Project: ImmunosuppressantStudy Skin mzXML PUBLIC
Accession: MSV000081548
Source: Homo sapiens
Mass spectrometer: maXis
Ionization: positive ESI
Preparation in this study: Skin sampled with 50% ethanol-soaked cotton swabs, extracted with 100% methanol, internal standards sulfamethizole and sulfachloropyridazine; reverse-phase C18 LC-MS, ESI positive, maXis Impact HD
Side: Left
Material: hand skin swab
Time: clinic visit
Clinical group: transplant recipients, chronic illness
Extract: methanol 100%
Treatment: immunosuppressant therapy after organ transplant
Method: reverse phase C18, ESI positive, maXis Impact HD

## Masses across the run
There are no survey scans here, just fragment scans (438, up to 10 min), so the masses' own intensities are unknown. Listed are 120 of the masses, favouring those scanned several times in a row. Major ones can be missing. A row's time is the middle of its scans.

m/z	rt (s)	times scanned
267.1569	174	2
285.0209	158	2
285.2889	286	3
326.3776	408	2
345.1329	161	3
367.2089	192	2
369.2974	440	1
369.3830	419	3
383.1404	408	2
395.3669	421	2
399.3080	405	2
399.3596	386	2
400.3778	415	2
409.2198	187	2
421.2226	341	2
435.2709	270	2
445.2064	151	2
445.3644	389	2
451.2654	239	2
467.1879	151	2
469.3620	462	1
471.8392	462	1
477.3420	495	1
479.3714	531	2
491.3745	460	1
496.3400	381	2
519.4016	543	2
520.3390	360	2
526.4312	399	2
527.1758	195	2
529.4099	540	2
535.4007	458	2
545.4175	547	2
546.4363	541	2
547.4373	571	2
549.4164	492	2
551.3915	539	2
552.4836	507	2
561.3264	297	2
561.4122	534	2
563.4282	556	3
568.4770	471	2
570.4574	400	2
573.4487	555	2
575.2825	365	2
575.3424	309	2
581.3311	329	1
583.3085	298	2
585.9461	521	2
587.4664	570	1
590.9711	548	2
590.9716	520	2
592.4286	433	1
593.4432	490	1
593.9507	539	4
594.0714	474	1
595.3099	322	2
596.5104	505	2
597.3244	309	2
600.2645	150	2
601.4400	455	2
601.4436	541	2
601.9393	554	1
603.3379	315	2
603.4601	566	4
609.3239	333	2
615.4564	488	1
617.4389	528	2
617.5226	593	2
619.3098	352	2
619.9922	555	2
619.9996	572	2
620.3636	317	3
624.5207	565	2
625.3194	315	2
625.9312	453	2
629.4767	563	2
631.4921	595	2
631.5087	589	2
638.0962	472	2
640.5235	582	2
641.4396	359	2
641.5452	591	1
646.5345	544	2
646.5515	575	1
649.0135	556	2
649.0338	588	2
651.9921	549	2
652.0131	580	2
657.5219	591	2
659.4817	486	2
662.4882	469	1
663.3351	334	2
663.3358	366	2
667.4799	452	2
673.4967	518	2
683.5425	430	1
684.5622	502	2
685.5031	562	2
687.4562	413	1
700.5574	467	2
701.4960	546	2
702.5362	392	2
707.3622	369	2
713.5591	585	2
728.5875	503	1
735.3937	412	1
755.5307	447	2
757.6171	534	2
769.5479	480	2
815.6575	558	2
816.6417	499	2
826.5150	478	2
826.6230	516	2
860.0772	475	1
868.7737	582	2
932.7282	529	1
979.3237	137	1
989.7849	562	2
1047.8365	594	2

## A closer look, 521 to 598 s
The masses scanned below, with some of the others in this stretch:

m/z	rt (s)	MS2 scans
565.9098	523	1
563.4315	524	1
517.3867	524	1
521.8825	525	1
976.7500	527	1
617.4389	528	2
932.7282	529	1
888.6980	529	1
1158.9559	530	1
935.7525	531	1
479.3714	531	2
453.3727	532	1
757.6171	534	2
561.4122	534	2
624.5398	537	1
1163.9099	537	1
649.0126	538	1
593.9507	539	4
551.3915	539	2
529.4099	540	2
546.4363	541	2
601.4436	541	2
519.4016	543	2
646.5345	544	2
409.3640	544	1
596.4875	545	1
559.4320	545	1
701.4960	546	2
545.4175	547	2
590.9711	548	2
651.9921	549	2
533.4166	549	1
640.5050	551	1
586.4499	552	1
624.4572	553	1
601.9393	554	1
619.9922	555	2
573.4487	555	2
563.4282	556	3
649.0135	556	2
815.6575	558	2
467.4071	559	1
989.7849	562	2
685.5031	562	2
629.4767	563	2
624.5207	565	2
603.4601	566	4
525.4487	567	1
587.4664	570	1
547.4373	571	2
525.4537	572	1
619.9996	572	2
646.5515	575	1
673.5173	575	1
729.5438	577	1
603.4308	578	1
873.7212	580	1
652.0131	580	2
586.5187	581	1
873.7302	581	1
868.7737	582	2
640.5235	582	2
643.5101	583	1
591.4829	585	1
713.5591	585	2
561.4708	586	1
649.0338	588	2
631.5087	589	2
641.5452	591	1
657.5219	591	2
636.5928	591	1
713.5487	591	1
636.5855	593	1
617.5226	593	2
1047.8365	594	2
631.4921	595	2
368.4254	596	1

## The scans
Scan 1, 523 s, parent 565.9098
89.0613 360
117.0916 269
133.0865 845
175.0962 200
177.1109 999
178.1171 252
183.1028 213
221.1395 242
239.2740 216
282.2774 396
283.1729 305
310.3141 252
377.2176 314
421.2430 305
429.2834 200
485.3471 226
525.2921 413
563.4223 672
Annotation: By mass alone: 117.0916 C6H13O2+.

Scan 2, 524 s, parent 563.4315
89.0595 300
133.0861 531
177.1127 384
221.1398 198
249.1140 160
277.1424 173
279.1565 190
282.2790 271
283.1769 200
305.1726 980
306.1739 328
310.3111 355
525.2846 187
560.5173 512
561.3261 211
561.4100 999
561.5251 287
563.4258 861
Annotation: By mass alone: 89.0595 C4H9O2+.

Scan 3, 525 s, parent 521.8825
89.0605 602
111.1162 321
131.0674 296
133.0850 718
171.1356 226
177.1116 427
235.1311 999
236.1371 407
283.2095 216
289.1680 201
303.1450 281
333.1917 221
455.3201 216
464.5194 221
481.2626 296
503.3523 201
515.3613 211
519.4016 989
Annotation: By mass alone: 111.1162 C8H15+, 89.0605 C4H9O2+.

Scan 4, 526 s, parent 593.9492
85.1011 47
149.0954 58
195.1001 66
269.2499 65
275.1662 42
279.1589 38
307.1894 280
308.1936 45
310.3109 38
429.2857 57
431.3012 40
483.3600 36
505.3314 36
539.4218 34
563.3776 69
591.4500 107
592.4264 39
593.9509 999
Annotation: By mass alone: 85.1011 C6H13+.

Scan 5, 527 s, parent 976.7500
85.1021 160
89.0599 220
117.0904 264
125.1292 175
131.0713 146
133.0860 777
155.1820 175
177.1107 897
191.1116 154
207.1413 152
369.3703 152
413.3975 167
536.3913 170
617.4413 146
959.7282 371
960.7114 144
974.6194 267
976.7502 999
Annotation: Precursor loses NH3 to 959.7282. By mass alone: 131.0713 C6H11O3+, 89.0599 C4H9O2+, 85.1021 C6H13+.

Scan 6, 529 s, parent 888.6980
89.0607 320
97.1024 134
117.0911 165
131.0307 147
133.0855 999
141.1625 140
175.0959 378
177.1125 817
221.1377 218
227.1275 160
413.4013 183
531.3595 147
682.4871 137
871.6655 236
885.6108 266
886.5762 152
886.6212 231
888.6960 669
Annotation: By mass alone: 89.0607 C4H9O2+.

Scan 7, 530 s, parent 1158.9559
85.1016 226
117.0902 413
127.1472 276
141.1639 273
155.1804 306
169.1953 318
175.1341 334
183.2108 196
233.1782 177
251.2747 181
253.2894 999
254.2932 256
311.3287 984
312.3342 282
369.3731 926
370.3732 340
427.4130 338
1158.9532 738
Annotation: Tentative composition C63H132NO16+.
Peaks: 85.1016 = C6H13+ | 117.0902 = C6H13O2+ | 127.1472 = C9H19+ | 141.1639 = C10H21+ | 155.1804 = C11H23+ | 169.1953 = C12H25+ | 183.2108 = C13H27+ | 233.1782 = C15H23NO+• | 251.2747 = C18H35+ | 253.2894 = C18H37+ | 369.3731 = C24H49O2+ | 427.4130 = C27H55O3+ | 1158.9532 = precursor
Possible structures for C63H128O16 [M+NH4]+ (probability): CCCCCCCCCCCCCCCCCCOC(C)COC(C)COC(C)COC(C)COC(C)COC(C)COC(C)COC(C)COC(C)COC(C)COC(C)COC(C)COC(C)COC(C)COC(C)CO 12% | CCCCCCCCCCCCCCCCCCOCC(C)OCC(C)OCC(C)OCC(C)OCC(C)OCC(C)OCC(C)OCC(C)OCC(C)OCC(C)OCC(C)OCC(C)OCC(C)OCC(C)OCC(C)O (in silico) 11% | none of these 77%

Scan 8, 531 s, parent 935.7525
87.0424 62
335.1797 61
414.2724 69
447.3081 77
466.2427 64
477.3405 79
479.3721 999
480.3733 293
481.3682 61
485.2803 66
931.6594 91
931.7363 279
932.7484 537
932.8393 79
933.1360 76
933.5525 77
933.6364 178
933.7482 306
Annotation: Tentative composition C54H104NaO10+. This ion alone may not settle the call.

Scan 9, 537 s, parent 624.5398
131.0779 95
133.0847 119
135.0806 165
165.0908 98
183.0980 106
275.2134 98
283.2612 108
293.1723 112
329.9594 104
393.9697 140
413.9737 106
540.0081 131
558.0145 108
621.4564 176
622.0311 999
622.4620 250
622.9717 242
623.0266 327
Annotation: Tentative composition C34H74NO8+. This spectrum alone may not be enough to confirm it. Much of the strong signal is not assigned to this ion.

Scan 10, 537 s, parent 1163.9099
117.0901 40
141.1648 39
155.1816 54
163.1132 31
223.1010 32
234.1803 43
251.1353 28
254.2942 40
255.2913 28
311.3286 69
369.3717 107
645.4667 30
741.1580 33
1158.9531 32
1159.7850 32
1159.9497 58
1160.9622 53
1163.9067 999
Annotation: By mass alone: 141.1648 C10H21+.

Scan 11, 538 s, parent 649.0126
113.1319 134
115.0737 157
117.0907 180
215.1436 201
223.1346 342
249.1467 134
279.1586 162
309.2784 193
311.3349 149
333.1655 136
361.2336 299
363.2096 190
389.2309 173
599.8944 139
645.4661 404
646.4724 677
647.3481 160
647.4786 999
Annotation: By mass alone: 113.1319 C8H17+.

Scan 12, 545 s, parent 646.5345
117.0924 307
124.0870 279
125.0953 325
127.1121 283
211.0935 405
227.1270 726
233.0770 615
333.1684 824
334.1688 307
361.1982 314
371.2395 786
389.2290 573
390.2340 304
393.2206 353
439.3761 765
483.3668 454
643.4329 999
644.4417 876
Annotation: By mass alone: 127.1121 C8H15O+.

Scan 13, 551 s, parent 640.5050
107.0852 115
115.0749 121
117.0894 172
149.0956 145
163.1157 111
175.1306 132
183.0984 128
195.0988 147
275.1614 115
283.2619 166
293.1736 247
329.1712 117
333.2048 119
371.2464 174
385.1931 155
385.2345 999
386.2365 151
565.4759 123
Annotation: Precursor loses C2H5NO2 to 565.4759. By mass alone: 107.0852 C8H11+.

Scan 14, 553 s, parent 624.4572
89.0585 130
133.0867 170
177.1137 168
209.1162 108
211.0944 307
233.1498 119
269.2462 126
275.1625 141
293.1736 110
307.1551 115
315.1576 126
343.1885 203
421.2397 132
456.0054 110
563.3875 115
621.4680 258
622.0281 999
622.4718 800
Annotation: Not annotated.

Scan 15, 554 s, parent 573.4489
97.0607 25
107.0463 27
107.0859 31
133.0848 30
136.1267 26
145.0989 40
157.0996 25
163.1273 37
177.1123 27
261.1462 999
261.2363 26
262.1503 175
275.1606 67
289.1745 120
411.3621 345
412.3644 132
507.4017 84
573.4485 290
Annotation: Tentative composition C36H61O5+. This scan alone may not settle the call.

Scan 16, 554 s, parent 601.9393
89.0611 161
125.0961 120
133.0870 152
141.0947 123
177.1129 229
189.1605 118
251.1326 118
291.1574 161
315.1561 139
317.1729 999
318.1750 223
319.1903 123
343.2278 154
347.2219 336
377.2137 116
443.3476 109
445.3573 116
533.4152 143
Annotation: Not annotated.

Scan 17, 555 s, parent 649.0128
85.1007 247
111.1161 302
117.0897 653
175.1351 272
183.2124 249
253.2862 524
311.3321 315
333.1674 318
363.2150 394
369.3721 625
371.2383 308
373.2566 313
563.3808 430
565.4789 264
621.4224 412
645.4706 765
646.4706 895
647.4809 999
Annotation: By mass alone: 111.1161 C8H15+, 85.1007 C6H13+.

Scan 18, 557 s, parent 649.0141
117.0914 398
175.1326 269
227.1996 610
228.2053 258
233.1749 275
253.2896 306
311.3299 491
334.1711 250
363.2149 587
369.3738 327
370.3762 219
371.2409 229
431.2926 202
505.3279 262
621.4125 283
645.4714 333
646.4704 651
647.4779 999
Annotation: By mass alone: 117.0914 C6H13O2+.

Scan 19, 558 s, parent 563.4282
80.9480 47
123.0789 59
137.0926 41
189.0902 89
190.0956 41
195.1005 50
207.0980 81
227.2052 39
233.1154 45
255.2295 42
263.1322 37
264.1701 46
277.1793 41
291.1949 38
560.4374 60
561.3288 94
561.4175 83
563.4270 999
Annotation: Tentative composition C32H60NaO6+. This scan alone may not settle the call.

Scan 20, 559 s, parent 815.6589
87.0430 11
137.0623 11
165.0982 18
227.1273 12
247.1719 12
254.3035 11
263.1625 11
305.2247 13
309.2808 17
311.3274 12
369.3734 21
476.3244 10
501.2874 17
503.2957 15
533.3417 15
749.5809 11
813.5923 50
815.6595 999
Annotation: Tentative composition C45H92NaO10+. This ion alone may not settle the call.

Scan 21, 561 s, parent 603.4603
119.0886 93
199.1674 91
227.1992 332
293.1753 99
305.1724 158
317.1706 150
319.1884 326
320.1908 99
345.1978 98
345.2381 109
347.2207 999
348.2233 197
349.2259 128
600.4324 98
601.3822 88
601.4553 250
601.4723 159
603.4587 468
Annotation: Tentative composition C37H63O6+.

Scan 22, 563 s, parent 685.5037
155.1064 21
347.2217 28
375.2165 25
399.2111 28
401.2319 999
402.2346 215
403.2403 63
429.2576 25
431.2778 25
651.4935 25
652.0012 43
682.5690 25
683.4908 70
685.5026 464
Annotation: Tentative composition C40H70NaO7+.
Peaks: 401.2319 = C22H34NaO5+ | 685.5026 = precursor

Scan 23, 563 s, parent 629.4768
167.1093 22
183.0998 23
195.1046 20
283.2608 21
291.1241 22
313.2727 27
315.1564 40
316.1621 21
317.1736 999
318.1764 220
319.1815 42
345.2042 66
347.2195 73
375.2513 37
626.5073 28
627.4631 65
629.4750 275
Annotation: Tentative composition C37H66NaO6+. This ion alone may not settle the call.
Peaks: 315.1564 = C17H24NaO4+ | 629.4750 = precursor

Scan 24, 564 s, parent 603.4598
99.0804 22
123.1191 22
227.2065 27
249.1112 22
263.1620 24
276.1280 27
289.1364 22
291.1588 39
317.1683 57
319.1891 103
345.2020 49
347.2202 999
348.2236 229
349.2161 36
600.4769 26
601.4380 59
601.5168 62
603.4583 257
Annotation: Tentative composition C37H63O6+. This scan alone may not settle the call.
Peaks: 319.1891 = C19H27O4+ | 347.2202 = C21H31O4+ | 603.4583 = precursor

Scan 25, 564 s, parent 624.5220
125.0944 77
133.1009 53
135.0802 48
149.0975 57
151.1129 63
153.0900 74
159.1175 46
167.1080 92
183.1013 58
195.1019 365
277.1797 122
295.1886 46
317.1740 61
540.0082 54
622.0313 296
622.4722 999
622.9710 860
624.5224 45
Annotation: Tentative composition C37H70NO6+. This scan alone may not settle the call. Much of the strong signal is not assigned to this ion.

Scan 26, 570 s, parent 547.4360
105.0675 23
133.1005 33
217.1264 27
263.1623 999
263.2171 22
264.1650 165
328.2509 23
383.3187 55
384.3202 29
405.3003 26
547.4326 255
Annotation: Tentative composition C32H60NaO5+.
Peaks: 263.1623 = C14H24NaO3+ | 547.4326 = precursor

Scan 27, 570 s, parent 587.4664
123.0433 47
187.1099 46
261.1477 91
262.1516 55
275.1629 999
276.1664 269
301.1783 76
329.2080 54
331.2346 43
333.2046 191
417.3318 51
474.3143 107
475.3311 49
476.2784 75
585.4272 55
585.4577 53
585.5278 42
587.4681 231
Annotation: Tentative composition C37H63O5+.
Peaks: 123.0433 = C7H7O2+ | 261.1477 = C16H21O3+ | 275.1629 = C17H23O3+ | 301.1783 = C19H25O3+ | 333.2046 = C20H29O4+ | 587.4681 = precursor

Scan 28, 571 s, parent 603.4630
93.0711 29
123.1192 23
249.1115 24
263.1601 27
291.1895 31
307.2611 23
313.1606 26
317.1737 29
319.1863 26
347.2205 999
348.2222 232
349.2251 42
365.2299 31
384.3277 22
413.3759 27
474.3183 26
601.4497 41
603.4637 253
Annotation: Tentative composition C37H63O6+. This scan alone may not settle the call.
Peaks: 347.2205 = C21H31O4+ | 603.4637 = precursor

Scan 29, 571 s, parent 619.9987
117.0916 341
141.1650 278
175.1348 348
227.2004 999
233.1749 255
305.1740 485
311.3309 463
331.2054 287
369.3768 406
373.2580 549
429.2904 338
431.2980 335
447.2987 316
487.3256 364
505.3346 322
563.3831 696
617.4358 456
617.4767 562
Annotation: By mass alone: 117.0916 C6H13O2+.

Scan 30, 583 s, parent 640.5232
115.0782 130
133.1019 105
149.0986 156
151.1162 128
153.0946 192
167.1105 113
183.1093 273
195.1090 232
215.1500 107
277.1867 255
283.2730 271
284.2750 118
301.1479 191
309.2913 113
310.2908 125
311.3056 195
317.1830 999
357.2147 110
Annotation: Unknown.

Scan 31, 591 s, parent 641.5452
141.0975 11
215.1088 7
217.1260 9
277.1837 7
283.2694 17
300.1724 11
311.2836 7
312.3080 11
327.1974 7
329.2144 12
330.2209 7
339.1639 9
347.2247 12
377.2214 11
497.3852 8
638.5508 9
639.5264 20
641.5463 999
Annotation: Tentative composition C40H74NaO4+. This ion alone may not settle the call.

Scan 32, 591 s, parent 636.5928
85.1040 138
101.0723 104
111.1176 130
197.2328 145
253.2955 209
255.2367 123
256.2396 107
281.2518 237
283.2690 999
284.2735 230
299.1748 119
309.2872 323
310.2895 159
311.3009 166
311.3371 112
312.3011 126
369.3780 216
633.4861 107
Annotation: Tentative composition C40H78NO4+. This scan alone may not settle the call. Much of the strong signal is not assigned to this ion.

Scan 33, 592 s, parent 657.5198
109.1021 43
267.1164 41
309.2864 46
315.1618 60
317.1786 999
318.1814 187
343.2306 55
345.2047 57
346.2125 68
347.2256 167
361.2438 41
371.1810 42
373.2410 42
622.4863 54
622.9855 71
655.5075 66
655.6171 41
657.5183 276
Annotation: Candidate ion formulas, none certain: C40H69N2O5+, score 0.20.

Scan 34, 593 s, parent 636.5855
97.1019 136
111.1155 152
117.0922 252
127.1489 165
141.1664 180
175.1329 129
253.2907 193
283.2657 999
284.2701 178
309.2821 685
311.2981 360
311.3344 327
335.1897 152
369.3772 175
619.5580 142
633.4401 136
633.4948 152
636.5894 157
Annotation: Precursor loses NH3 to 619.5580. By mass alone: 127.1489 C9H19+, 97.1019 C7H13+.

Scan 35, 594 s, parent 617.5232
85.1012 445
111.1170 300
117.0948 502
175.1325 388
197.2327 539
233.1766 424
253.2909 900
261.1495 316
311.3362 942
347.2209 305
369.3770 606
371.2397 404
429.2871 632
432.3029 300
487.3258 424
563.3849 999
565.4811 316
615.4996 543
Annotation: By mass alone: 111.1170 C8H15+, 85.1012 C6H13+.

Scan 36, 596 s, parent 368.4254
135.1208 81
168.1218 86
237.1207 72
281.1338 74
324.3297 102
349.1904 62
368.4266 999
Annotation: Tentative composition C25H54N+.

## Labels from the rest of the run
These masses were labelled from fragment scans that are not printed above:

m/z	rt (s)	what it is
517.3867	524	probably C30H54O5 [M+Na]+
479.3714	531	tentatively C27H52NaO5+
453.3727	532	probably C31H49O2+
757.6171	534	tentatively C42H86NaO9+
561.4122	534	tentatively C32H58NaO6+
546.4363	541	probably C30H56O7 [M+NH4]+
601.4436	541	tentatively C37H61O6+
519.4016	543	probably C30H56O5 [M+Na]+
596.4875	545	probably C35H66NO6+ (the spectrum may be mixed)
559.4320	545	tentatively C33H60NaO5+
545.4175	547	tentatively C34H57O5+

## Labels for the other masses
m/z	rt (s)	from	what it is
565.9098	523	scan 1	unknown
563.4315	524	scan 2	unknown
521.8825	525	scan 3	unknown
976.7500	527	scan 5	unknown
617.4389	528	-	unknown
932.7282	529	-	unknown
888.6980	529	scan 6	unknown
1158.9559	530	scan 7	tentatively C63H132NO16+
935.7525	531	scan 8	tentatively C54H104NaO10+
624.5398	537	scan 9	tentatively C34H74NO8+ (the spectrum may be mixed)
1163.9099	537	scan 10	unknown
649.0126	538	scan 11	unknown
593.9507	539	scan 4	unknown
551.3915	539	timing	probably [M+Na]+ of the molecule that gives 546.4363 (C30H56O7)
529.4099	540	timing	probably [M+H]+ of the molecule that gives 546.4363 (C30H56O7)
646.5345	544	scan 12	unknown
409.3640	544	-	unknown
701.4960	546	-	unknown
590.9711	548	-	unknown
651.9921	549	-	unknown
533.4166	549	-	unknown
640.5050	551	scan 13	unknown
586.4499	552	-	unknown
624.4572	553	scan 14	unknown
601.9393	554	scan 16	unknown
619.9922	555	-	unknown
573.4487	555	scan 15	tentatively C36H61O5+
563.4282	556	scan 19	tentatively C32H60NaO6+
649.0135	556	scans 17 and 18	unknown
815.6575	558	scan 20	tentatively C45H92NaO10+
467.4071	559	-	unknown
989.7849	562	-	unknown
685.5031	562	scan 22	tentatively C40H70NaO7+
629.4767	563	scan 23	tentatively C37H66NaO6+
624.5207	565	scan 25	tentatively C37H70NO6+ (the spectrum may be mixed)
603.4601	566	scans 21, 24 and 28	tentatively C37H63O6+
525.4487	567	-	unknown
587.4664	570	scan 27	tentatively C37H63O5+
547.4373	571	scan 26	tentatively C32H60NaO5+
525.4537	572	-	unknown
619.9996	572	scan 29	unknown
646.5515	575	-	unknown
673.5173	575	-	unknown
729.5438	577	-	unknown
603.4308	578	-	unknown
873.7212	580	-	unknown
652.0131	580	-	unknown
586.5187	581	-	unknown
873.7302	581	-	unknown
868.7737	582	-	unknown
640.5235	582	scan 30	unknown
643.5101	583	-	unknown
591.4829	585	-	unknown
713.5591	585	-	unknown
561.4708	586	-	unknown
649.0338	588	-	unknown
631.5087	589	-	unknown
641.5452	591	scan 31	tentatively C40H74NaO4+
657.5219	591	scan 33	unknown
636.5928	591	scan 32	tentatively C40H78NO4+ (the spectrum may be mixed)
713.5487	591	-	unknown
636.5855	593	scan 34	unknown
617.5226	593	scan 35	unknown
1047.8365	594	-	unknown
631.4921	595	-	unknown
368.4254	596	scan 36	tentatively C25H54N+

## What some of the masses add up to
- At 541 s, 3 masses probably come from one molecule, C30H56O7: 546.4363 [M+NH4]+, 529.4099 [M+H]+ and 551.3915 [M+Na]+.